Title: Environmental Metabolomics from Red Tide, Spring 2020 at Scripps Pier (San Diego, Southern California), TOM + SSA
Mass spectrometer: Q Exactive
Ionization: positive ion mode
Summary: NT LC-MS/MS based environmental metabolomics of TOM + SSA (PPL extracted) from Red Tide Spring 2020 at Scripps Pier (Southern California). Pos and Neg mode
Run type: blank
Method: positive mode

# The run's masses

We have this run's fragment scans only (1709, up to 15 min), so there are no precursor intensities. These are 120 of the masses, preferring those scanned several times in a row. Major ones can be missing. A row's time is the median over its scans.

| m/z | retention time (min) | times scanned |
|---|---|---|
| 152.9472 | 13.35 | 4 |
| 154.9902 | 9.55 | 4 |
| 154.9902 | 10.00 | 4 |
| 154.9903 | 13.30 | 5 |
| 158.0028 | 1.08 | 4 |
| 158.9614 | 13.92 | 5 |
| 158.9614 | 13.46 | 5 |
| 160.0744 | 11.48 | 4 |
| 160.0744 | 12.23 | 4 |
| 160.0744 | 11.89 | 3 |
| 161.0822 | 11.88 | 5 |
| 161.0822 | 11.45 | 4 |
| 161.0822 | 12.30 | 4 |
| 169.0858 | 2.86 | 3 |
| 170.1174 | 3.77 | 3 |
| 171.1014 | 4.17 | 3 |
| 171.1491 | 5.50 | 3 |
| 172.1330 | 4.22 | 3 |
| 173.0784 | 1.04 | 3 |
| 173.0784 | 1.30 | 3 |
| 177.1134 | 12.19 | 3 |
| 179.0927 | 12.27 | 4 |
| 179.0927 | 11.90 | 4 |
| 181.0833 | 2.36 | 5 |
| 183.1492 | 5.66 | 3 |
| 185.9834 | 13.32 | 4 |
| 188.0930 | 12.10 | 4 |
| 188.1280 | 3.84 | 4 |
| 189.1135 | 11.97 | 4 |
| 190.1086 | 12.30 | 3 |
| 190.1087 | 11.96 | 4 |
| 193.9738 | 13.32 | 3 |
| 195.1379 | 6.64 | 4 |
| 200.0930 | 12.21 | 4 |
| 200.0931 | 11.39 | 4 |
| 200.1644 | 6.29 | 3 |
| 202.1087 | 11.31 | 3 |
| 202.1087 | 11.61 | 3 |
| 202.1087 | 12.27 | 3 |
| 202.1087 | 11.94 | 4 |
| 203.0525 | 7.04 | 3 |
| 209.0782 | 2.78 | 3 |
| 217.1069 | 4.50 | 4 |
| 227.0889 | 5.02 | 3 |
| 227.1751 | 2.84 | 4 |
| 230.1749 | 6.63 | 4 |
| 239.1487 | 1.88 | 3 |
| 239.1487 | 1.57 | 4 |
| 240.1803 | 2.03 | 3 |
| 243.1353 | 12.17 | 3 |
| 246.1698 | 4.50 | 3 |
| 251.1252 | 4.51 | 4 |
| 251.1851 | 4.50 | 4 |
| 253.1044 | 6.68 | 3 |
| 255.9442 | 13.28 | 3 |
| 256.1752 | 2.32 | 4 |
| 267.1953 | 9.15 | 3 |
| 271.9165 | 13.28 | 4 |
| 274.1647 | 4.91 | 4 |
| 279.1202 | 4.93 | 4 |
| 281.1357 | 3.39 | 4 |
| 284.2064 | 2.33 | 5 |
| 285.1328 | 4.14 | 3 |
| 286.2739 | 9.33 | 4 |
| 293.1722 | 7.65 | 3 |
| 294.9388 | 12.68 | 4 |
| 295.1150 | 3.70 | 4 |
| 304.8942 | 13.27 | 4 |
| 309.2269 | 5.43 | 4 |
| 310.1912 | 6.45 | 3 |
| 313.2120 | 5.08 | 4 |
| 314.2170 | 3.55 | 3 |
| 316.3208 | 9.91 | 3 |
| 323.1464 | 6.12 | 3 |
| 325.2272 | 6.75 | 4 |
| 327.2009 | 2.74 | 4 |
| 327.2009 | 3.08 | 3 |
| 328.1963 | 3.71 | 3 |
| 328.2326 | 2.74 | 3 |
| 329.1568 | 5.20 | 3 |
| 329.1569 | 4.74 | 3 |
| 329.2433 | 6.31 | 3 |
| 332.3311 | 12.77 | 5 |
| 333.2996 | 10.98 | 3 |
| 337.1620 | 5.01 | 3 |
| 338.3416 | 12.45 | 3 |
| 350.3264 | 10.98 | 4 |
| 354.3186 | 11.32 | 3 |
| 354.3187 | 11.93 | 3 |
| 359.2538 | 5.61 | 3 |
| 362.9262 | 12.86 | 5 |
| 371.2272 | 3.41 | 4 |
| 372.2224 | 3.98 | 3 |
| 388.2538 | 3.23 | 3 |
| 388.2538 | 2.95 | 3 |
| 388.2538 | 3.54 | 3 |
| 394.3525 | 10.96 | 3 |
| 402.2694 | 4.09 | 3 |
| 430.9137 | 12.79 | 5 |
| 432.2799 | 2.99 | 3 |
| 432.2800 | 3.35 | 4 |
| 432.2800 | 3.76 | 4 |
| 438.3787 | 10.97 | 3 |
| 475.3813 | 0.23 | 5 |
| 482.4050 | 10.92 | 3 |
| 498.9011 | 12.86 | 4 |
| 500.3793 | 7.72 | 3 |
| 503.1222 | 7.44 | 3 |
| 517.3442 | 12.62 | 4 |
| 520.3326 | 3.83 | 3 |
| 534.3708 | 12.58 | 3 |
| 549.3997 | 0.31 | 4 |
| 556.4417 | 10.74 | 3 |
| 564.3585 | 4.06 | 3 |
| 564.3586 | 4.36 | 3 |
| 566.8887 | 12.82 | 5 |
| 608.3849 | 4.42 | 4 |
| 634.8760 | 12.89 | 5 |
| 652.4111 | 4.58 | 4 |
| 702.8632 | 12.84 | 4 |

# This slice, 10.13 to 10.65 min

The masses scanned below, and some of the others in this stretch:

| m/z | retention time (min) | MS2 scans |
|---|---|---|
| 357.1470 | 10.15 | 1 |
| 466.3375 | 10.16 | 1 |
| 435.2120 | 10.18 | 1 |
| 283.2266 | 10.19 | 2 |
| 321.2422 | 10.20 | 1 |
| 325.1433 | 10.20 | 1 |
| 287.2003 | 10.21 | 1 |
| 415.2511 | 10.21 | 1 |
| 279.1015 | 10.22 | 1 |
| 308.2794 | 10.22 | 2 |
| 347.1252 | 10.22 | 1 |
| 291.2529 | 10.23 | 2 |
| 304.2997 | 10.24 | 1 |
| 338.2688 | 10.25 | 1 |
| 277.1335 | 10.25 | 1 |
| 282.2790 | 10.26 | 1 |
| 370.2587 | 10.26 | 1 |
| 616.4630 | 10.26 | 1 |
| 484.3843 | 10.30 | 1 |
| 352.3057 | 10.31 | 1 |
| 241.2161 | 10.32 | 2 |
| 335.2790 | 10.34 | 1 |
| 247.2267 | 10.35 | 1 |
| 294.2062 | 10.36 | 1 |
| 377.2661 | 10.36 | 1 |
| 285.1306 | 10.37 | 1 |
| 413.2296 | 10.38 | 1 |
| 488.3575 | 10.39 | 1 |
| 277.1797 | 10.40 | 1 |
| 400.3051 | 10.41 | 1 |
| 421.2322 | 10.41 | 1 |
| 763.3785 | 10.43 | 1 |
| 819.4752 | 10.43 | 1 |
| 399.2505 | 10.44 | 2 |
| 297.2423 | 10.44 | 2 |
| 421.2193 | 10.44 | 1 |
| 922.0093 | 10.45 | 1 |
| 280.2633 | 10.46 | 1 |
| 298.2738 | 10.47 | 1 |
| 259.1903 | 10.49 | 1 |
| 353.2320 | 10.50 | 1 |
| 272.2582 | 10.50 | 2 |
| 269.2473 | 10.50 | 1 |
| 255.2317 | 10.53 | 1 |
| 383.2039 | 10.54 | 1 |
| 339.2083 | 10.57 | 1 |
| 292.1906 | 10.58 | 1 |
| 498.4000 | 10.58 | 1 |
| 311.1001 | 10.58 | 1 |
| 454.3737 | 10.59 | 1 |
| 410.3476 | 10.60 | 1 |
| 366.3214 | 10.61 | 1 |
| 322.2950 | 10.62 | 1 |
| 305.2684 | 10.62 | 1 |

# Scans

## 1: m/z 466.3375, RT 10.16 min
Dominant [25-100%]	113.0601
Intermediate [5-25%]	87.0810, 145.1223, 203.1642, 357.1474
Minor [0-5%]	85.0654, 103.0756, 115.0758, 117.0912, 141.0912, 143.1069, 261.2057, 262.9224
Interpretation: C23H48NO8+; most likely C23H44O8 as [M+NH4]+. No structure assigned. Confidence 0.86.
Peaks: m/z 87.0810 C5H11O+; m/z 113.0601 C6H9O2+; m/z 117.0912 C6H13O2+; m/z 143.1069 C8H15O2+; m/z 145.1223 C8H17O2+; m/z 203.1642 C11H23O3+

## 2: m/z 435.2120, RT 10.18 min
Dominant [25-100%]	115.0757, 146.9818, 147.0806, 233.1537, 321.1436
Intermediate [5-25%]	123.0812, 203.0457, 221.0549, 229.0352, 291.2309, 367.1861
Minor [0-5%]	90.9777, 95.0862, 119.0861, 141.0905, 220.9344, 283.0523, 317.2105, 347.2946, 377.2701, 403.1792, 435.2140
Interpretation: C18H37NaO8P+; most likely C18H37O8P as [M+Na]+. No structure assigned. Confidence 0.91. Class: Organic phosphoric acids and derivatives.
Peaks: m/z 95.0862 C7H11+; m/z 115.0757 C6H11O2+; m/z 123.0812 C8H11O+; m/z 146.9818 C2H5NaO4P+; m/z 147.0806 C10H11O+; m/z 203.0457 C6H13NaO4P+; m/z 221.0549 C6H15NaO5P+; m/z 233.1537 C15H21O2+; m/z 291.2309 C17H32NaO2+; m/z 367.1861 C14H33NaO7P+ (loss of C4H4O); m/z 435.2140 precursor
Candidates for C18H37O8P [M+Na]+, with the chance of each: bis(2-butoxyethyl) 2-(4-oxobutoxy)ethyl phosphate, CCCCOCCOP(=O)(OCCOCCCC)OCCOCCCC=O, p=0.11; CCCCOCCOP(=O)(OCCOCCCC)OCCOC(=O)CCC (in silico), p=0.08; CCCCOCCOP(=O)(OCCOCCCC)OCCOC(=O)C(C)C (in silico), p=0.03; something else, p=0.78

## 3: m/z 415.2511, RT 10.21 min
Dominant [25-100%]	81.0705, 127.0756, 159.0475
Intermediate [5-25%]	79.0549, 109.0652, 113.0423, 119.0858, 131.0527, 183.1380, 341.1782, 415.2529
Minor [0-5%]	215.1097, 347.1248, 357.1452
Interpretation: Ranked ion formulas (unconfirmed): C22H39O5S+, score 0.89. If right, neutral C22H38O5S, [M+H]+. Under C22H39O5S+: assigned product ions: 183.1380 C11H19O2+, 159.0475 C7H11O2S+, 131.0527 C6H11OS+, 127.0756 C7H11O2+, 119.0858 C9H11+, 113.0423 C6H9S+, 109.0652 C7H9O+, 81.0705 C6H9+, 79.0549 C6H7+. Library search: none.

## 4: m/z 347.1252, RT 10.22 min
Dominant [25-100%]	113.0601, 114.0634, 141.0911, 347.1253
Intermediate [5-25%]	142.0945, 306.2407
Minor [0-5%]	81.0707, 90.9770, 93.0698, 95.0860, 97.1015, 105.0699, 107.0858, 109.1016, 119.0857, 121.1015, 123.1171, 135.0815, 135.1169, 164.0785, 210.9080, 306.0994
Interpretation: C20H20NaO4+; most likely C20H20O4 as [M+Na]+. No structure assigned. This ion alone may not settle the call. Confidence 0.87.
Peaks: m/z 109.1016 C8H13+; m/z 113.0601 C6H9O2+; m/z 141.0911 C8H13O2+; m/z 347.1253 precursor

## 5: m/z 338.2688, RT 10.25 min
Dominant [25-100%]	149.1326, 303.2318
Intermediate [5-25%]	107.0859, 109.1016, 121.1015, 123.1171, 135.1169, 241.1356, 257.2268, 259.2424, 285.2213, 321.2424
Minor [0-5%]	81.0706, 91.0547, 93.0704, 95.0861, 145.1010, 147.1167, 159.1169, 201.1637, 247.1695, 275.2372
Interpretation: C20H36NO3+; most likely C20H32O3 as [M+NH4]+. No structure assigned.

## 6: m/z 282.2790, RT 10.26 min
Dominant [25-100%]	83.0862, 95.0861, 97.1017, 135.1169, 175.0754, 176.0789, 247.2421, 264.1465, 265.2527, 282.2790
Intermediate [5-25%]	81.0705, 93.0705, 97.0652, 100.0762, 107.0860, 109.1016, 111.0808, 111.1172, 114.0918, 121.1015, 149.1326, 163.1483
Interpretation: Composition C18H36NO+; not identified further. Confidence 1.00.
Peaks: m/z 81.0705 C6H9+; m/z 83.0862 C6H11+; m/z 93.0705 C7H9+; m/z 95.0861 C7H11+; m/z 97.0652 C6H9O+; m/z 97.1017 C7H13+; m/z 100.0762 C5H10NO+; m/z 107.0860 C8H11+; m/z 109.1016 C8H13+; m/z 111.0808 C7H11O+; m/z 111.1172 C8H15+; m/z 114.0918 C6H12NO+; m/z 121.1015 C9H13+; m/z 135.1169 C10H15+; m/z 149.1326 C11H17+; m/z 247.2421 C18H31+ (loss of H2O + NH3); m/z 265.2527 C18H33O+ (loss of NH3); m/z 282.2790 precursor

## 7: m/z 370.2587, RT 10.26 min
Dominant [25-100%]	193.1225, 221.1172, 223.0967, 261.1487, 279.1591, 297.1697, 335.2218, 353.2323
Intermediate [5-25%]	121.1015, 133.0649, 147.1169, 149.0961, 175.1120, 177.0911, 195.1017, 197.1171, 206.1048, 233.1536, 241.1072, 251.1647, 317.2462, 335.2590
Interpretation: C20H36NO5+; most likely C20H32O5 as [M+NH4]+. No structure assigned.

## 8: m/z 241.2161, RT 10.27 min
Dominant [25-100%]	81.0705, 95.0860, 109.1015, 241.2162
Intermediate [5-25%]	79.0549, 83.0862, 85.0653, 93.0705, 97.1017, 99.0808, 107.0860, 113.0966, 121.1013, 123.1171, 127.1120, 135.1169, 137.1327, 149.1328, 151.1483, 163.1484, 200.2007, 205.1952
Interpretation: C15H29O2+; most likely C15H28O2 as [M+H]+. No structure assigned. Confidence 0.88.
Peaks: m/z 79.0549 C6H7+; m/z 81.0705 C6H9+; m/z 83.0862 C6H11+; m/z 85.0653 C5H9O+; m/z 93.0705 C7H9+; m/z 95.0860 C7H11+; m/z 97.1017 C7H13+; m/z 99.0808 C6H11O+; m/z 107.0860 C8H11+; m/z 109.1015 C8H13+; m/z 113.0966 C7H13O+; m/z 121.1013 C9H13+; m/z 123.1171 C9H15+; m/z 127.1120 C8H15O+; m/z 137.1327 C10H17+; m/z 151.1483 C11H19+ (loss of C4H10O2); m/z 163.1484 C12H19+; m/z 205.1952 C15H25+ (loss of 2 H2O); m/z 241.2162 precursor

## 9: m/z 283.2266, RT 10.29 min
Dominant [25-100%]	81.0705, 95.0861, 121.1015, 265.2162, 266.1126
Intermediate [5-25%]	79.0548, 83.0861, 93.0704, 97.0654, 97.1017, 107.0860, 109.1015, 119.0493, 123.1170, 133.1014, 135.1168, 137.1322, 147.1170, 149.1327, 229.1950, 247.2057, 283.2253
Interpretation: Composition C17H31O3+; not identified further. Confidence 0.99.
Peaks: m/z 79.0548 C6H7+; m/z 81.0705 C6H9+; m/z 83.0861 C6H11+; m/z 93.0704 C7H9+; m/z 95.0861 C7H11+; m/z 97.0654 C6H9O+; m/z 97.1017 C7H13+; m/z 107.0860 C8H11+; m/z 109.1015 C8H13+; m/z 119.0493 C8H7O+; m/z 121.1015 C9H13+; m/z 123.1170 C9H15+; m/z 133.1014 C10H13+; m/z 135.1168 C10H15+; m/z 137.1322 C10H17+; m/z 147.1170 C11H15+; m/z 149.1327 C11H17+; m/z 229.1950 C17H25+ (loss of 3 H2O); m/z 247.2057 C17H27O+ (loss of 2 H2O); m/z 265.2162 C17H29O2+ (loss of H2O); m/z 283.2253 precursor

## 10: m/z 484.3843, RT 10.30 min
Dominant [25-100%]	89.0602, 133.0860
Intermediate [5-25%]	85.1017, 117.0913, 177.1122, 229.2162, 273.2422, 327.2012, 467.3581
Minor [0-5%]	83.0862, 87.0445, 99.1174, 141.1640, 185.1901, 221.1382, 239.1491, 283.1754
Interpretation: [M+NH4]+ of C24H50O8; a weak lead is CCCCCCCCCCOCCOCCOCCOCCOCCOCCOCCO or something close to it. Confidence 0.66. Class: Organooxygen compounds.
Peaks: m/z 85.1017 C6H13+; m/z 89.0602 C4H9O2+; m/z 117.0913 C6H13O2+; m/z 133.0860 C6H13O3+; m/z 177.1122 C8H17O4+; m/z 229.2162 C14H29O2+; m/z 467.3581 C24H51O8+ (loss of NH3)

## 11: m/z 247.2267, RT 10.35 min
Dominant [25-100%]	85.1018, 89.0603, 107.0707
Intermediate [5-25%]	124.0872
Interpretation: [M+H]+ of C14H30O3; a weak lead is 2-(2-decoxyethoxy)ethanol, CCCCCCCCCCOCCOCCO or something close to it. Confidence 0.61. Class: Organooxygen compounds.
Peaks: m/z 85.1018 C6H13+; m/z 107.0707 C4H11O3+

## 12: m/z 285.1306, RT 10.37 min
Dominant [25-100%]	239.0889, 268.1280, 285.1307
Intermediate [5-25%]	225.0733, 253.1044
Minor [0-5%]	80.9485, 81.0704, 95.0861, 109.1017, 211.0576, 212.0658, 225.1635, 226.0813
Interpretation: C18H21OS+; most likely C18H20OS as [M+H]+. No structure assigned. Confidence 0.77.
Peaks: m/z 211.0576 C14H11S+ (loss of C4H10O); m/z 225.0733 C15H13S+ (loss of C3H8O); m/z 239.0889 C16H15S+ (loss of C2H6O); m/z 253.1044 C17H17S+ (loss of CH4O); m/z 268.1280 C18H20S+•; m/z 285.1307 precursor

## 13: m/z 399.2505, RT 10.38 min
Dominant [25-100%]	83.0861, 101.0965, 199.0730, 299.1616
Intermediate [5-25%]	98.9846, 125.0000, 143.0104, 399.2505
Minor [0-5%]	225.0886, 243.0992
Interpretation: Tri(butoxyethyl)phosphate, CCCCOCCOP(=O)(OCCOCCCC)OCCOCCCC; C18H39O7P, [M+H]+. No standard was run. Confidence 0.90. Class: Organic phosphoric acids and derivatives.
Peaks: m/z 83.0861 C6H11+; m/z 98.9846 H4O4P+; m/z 101.0965 C6H13O+; m/z 125.0000 C2H6O4P+; m/z 143.0104 C2H8O5P+; m/z 199.0730 C6H16O5P+; m/z 399.2505 precursor
Candidates for C18H39O7P [M+H]+, with the chance of each: Tri(butoxyethyl)phosphate, CCCCOCCOP(=O)(OCCOCCCC)OCCOCCCC, p=0.90; something else, p=0.10

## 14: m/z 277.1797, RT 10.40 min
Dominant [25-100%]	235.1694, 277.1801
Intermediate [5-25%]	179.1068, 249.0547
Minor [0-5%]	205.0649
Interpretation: C17H25O3+; most likely C17H24O3 as [M+H]+. No structure assigned. Confidence 0.74.
Peaks: m/z 179.1068 C11H15O2+ (loss of C6H10O); m/z 235.1694 C15H23O2+ (loss of C2H2O); m/z 277.1801 precursor
Candidates for C17H24O3 [M+H]+, with the chance of each: (3,6-ditert-butyl-2-formylphenyl) acetate, CC(=O)Oc1c(C(C)(C)C)ccc(C(C)(C)C)c1C=O, p=0.09; (2,6-ditert-butyl-4-formylphenyl) acetate, CC(=O)Oc1c(C(C)(C)C)cc(C=O)cc1C(C)(C)C, p=0.04; CC(=O)OC=C1C=C(C(C)(C)C)C(=O)C(C(C)(C)C)=C1, p=0.03; something else, p=0.84

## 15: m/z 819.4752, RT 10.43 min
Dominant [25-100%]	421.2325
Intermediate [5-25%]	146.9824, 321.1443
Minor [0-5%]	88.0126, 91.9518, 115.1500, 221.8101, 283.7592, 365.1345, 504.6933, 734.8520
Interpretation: Comes out with scan 13, and together they fit one molecule, C18H39O7P, as [M+H]+ there and [2M+Na]+ here. That would make the ion C36H78NaO14P2+.

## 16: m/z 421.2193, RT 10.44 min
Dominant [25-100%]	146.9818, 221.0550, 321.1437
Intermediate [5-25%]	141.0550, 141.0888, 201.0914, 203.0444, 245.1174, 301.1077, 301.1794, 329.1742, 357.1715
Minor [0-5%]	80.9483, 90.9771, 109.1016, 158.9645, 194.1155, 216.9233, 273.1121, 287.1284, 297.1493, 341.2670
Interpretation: Best ion formula, uncertain: C21H34NaO7+. This ion alone may not settle the call.

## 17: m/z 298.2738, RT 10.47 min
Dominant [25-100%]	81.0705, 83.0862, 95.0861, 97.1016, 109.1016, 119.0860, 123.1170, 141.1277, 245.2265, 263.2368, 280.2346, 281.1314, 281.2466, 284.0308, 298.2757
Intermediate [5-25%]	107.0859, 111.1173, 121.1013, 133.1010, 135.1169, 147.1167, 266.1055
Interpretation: Composition C18H36NO2+; not identified further. Confidence 1.00. Class: Fatty Acyls.
Peaks: m/z 81.0705 C6H9+; m/z 83.0862 C6H11+; m/z 95.0861 C7H11+; m/z 97.1016 C7H13+; m/z 107.0859 C8H11+; m/z 109.1016 C8H13+; m/z 111.1173 C8H15+; m/z 119.0860 C9H11+; m/z 121.1013 C9H13+; m/z 123.1170 C9H15+; m/z 133.1010 C10H13+; m/z 135.1169 C10H15+; m/z 141.1277 C9H17O+; m/z 147.1167 C11H15+; m/z 245.2265 C18H29+ (loss of 2 H2O + NH3); m/z 298.2757 precursor

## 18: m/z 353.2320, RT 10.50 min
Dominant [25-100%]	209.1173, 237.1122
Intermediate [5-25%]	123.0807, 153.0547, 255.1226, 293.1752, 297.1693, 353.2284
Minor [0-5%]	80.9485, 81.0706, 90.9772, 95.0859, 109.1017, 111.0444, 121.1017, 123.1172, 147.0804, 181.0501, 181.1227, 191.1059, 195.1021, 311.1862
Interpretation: C20H33O5+; most likely C20H32O5 as [M+H]+. No structure assigned. Confidence 0.81.
Peaks: m/z 95.0859 C7H11+; m/z 123.0807 C8H11O+; m/z 147.0804 C10H11O+; m/z 153.0547 C8H9O3+; m/z 181.0501 C9H9O4+; m/z 209.1173 C12H17O3+; m/z 237.1122 C13H17O4+; m/z 255.1226 C13H19O5+ (loss of C7H14); m/z 293.1752 C17H25O4+ (loss of C3H8O)

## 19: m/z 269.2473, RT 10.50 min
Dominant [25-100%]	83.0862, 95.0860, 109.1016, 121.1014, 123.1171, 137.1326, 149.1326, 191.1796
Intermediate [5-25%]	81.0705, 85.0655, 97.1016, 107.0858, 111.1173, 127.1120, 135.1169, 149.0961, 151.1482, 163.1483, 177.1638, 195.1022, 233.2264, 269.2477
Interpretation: C17H33O2+; most likely C17H32O2 as [M+H]+. No structure assigned. Confidence 0.83.
Peaks: m/z 81.0705 C6H9+; m/z 83.0862 C6H11+; m/z 85.0655 C5H9O+; m/z 95.0860 C7H11+; m/z 97.1016 C7H13+; m/z 107.0858 C8H11+; m/z 109.1016 C8H13+; m/z 111.1173 C8H15+; m/z 121.1014 C9H13+; m/z 123.1171 C9H15+; m/z 127.1120 C8H15O+; m/z 135.1169 C10H15+; m/z 137.1326 C10H17+; m/z 151.1482 C11H19+; m/z 191.1796 C14H23+; m/z 233.2264 C17H29+ (loss of 2 H2O); m/z 269.2477 precursor

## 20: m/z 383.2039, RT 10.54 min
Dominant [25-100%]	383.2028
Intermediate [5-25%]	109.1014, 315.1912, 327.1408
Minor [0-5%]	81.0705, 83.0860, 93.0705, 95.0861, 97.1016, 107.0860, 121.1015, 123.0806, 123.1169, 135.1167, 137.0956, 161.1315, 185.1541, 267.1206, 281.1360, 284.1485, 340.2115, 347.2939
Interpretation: Fragments with one fitting formula: 123.1169 C9H15+, 123.0806 C8H11O+, 121.1015 C9H13+, 109.1014 C8H13+, 107.0860 C8H11+, 97.1016 C7H13+, 95.0861 C7H11+, 93.0705 C7H9+, 83.0860 C6H11+, 81.0705 C6H9+. Formula: undetermined. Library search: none.

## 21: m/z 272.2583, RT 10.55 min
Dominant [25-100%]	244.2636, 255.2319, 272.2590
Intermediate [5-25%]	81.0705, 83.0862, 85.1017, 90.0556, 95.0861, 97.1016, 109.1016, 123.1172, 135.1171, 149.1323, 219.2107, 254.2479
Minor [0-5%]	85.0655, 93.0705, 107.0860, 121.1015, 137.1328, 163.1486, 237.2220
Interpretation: A weak lead: NAE 14:0, C16H33NO2, [M+H]+. Confidence 0.52.
Peaks: m/z 81.0705 C6H9+; m/z 83.0862 C6H11+; m/z 85.1017 C6H13+; m/z 90.0556 C3H8NO2+; m/z 95.0861 C7H11+; m/z 97.1016 C7H13+; m/z 107.0860 C8H11+; m/z 109.1016 C8H13+; m/z 123.1172 C9H15+; m/z 135.1171 C10H15+; m/z 137.1328 C10H17+; m/z 149.1323 C11H17+; m/z 219.2107 C16H27+ (loss of 2 H2O + NH3); m/z 244.2636 C15H34NO+ (loss of CO); m/z 254.2479 C16H32NO+ (loss of H2O); m/z 255.2319 C16H31O2+ (loss of NH3); m/z 272.2590 precursor

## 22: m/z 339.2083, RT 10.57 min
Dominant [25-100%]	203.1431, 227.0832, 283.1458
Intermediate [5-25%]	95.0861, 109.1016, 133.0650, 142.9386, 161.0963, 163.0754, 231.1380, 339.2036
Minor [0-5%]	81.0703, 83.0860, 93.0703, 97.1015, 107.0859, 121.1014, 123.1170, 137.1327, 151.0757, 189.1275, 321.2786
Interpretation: Neutral losses: C4H8 to 283.1458. Fragments with one fitting formula: 161.0963 C11H13O+, 109.1016 C8H13+, 95.0861 C7H11+. Formula: undetermined. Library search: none.

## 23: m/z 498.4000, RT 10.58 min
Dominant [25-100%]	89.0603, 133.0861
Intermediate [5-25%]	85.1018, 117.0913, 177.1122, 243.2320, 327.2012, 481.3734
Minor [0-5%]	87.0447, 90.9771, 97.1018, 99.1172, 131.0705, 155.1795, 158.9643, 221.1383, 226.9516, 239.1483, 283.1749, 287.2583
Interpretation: [M+NH4]+ of C25H52O8; a weak lead is CCCCCCCCCCCOCCOCCOCCOCCOCCOCCOCCO or something close to it. Confidence 0.55. Class: Organooxygen compounds.
Peaks: m/z 85.1018 C6H13+; m/z 87.0447 C4H7O2+; m/z 89.0603 C4H9O2+; m/z 117.0913 C6H13O2+; m/z 133.0861 C6H13O3+; m/z 177.1122 C8H17O4+; m/z 243.2320 C15H31O2+

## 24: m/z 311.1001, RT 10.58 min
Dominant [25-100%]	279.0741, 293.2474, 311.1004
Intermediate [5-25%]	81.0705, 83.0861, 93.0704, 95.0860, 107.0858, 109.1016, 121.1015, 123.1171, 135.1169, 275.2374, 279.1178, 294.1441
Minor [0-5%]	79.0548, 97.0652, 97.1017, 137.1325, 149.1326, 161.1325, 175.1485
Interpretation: C15H14F3N2O2+; most likely C15H13F3N2O2 as [M+H]+. No structure assigned. A better scan would help confirm this. Confidence 0.90.
Peaks: m/z 81.0705 C6H9+; m/z 83.0861 C6H11+; m/z 95.0860 C7H11+; m/z 97.0652 C6H9O+; m/z 97.1017 C7H13+; m/z 107.0858 C8H11+; m/z 109.1016 C8H13+; m/z 121.1015 C9H13+; m/z 279.0741 C14H10F3N2O+ (loss of CH4O); m/z 311.1004 precursor
Candidates for C15H13F3N2O2 [M+H]+, with the chance of each: COC(=O)c1cccnc1Nc1cccc(C(F)(F)F)c1C, p=0.27; something else, p=0.73

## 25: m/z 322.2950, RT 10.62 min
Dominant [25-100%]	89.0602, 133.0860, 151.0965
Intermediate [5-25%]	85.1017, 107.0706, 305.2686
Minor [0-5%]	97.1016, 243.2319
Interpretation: [M+NH4]+ of C17H36O4; a weak lead is 2-[2-(2-undecoxyethoxy)ethoxy]ethanol, CCCCCCCCCCCOCCOCCOCCO or something close to it. Confidence 0.69. Class: Organooxygen compounds.
Peaks: m/z 85.1017 C6H13+; m/z 107.0706 C4H11O3+; m/z 151.0965 C6H15O4+

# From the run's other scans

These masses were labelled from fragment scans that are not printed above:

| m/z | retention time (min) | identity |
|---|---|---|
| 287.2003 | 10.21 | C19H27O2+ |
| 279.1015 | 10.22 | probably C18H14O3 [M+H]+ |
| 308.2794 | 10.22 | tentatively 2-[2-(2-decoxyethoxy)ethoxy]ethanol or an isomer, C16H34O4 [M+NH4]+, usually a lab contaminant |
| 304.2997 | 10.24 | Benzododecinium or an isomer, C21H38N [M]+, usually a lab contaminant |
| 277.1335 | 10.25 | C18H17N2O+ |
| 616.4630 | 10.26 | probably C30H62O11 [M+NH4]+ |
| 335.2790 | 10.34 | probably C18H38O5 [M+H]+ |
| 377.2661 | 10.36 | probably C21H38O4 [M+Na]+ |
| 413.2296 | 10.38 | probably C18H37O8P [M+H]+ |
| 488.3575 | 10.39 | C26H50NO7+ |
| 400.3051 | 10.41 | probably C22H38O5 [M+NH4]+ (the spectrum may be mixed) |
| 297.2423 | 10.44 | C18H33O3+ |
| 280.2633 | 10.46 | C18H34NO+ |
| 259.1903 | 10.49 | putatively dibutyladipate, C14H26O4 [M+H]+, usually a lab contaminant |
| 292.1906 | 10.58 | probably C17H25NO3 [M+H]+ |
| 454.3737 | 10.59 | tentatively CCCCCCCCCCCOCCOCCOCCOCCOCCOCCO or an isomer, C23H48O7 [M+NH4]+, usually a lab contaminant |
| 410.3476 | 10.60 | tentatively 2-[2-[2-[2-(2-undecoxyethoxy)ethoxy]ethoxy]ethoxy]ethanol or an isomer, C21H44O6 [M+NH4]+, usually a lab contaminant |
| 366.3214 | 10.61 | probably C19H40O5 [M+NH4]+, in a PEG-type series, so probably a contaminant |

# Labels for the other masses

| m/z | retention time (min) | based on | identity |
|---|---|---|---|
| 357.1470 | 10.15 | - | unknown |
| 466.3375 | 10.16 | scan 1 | probably C23H44O8 [M+NH4]+ |
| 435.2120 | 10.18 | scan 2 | probably C18H37O8P [M+Na]+ |
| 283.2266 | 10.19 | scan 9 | C17H31O3+ |
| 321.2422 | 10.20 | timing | probably [M+H]+ of the molecule that gives 338.2688 (C20H32O3) |
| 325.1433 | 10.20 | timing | probably [M+H]+ of the molecule that gives 347.1252 (C20H20O4) |
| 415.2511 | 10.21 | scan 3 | unknown |
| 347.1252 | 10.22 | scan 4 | probably C20H20O4 [M+Na]+ |
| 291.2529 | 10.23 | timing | probably [M+H]+ of the molecule that gives 308.2794 (tentatively 2-[2-(2-decoxyethoxy)ethoxy]ethanol or an isomer), usually a lab contaminant |
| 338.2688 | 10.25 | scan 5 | probably C20H32O3 [M+NH4]+ |
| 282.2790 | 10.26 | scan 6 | C18H36NO+ |
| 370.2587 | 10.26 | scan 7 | probably C20H32O5 [M+NH4]+ |
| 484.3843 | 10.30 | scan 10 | tentatively CCCCCCCCCCOCCOCCOCCOCCOCCOCCOCCO or an isomer, C24H50O8 [M+NH4]+, usually a lab contaminant |
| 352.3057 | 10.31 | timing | probably [M+NH4]+ of the molecule that gives 335.2790 (C18H38O5) |
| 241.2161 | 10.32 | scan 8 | probably C15H28O2 [M+H]+ |
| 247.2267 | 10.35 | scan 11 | tentatively 2-(2-decoxyethoxy)ethanol or an isomer, C14H30O3 [M+H]+, usually a lab contaminant |
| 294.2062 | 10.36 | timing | probably [M+NH4]+ of the molecule that gives 277.1797 (C17H24O3) |
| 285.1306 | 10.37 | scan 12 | probably C18H20OS [M+H]+ |
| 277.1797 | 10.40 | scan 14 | probably C17H24O3 [M+H]+ |
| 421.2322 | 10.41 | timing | probably [M+Na]+ of the molecule that gives 399.2505 (Tri(butoxyethyl)phosphate), usually a lab contaminant |
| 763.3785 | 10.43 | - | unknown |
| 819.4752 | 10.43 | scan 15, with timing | probably [2M+Na]+ of the molecule that gives 399.2505 (Tri(butoxyethyl)phosphate), usually a lab contaminant |
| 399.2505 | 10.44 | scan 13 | Tri(butoxyethyl)phosphate, C18H39O7P [M+H]+, usually a lab contaminant |
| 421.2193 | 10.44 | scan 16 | tentatively C21H34NaO7+ |
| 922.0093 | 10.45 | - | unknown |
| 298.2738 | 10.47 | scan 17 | C18H36NO2+ |
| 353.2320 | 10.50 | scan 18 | probably C20H32O5 [M+H]+ |
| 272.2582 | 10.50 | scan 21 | tentatively NAE 14:0, C16H33NO2 [M+H]+ |
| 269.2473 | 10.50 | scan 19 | probably C17H32O2 [M+H]+ |
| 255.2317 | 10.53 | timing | probably [M+H-NH3]+ of the molecule that gives 272.2582 (tentatively NAE 14:0) |
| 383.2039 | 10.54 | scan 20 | unknown |
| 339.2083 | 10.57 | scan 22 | unknown |
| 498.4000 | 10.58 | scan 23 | tentatively CCCCCCCCCCCOCCOCCOCCOCCOCCOCCOCCO or an isomer, C25H52O8 [M+NH4]+, usually a lab contaminant |
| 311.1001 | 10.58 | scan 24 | probably C15H13F3N2O2 [M+H]+ |
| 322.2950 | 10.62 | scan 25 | tentatively 2-[2-(2-undecoxyethoxy)ethoxy]ethanol or an isomer, C17H36O4 [M+NH4]+, usually a lab contaminant |
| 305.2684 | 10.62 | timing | probably [M+H]+ of the molecule that gives 322.2950 (tentatively 2-[2-(2-undecoxyethoxy)ethoxy]ethanol or an isomer), usually a lab contaminant |

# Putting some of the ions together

- At 10.22 min, 2 masses probably come from one molecule, tentatively 2-[2-(2-decoxyethoxy)ethoxy]ethanol or an isomer (C16H34O4), usually a lab contaminant: 308.2794 [M+NH4]+ and 291.2529 [M+H]+.
- At 10.22 min, 2 masses probably come from one molecule, C20H20O4: 347.1252 [M+Na]+ and 325.1433 [M+H]+.
- At 10.25 min, 2 masses probably come from one molecule, C20H32O3: 338.2688 [M+NH4]+ and 321.2422 [M+H]+.
- At 10.34 min, 2 masses probably come from one molecule, C18H38O5: 335.2790 [M+H]+ and 352.3057 [M+NH4]+.
- At 10.40 min, 2 masses probably come from one molecule, C17H24O3: 277.1797 [M+H]+ and 294.2062 [M+NH4]+.
- At 10.44 min, 3 masses probably come from one molecule, Tri(butoxyethyl)phosphate (C18H39O7P), usually a lab contaminant: 399.2505 [M+H]+, 421.2322 [M+Na]+ and 819.4752 [2M+Na]+.
- At 10.50 min, 2 masses probably come from one molecule, tentatively NAE 14:0 (C16H33NO2): 272.2582 [M+H]+ and 255.2317 [M+H-NH3]+.
- At 10.62 min, 2 masses probably come from one molecule, tentatively 2-[2-(2-undecoxyethoxy)ethoxy]ethanol or an isomer (C17H36O4), usually a lab contaminant: 322.2950 [M+NH4]+ and 305.2684 [M+H]+.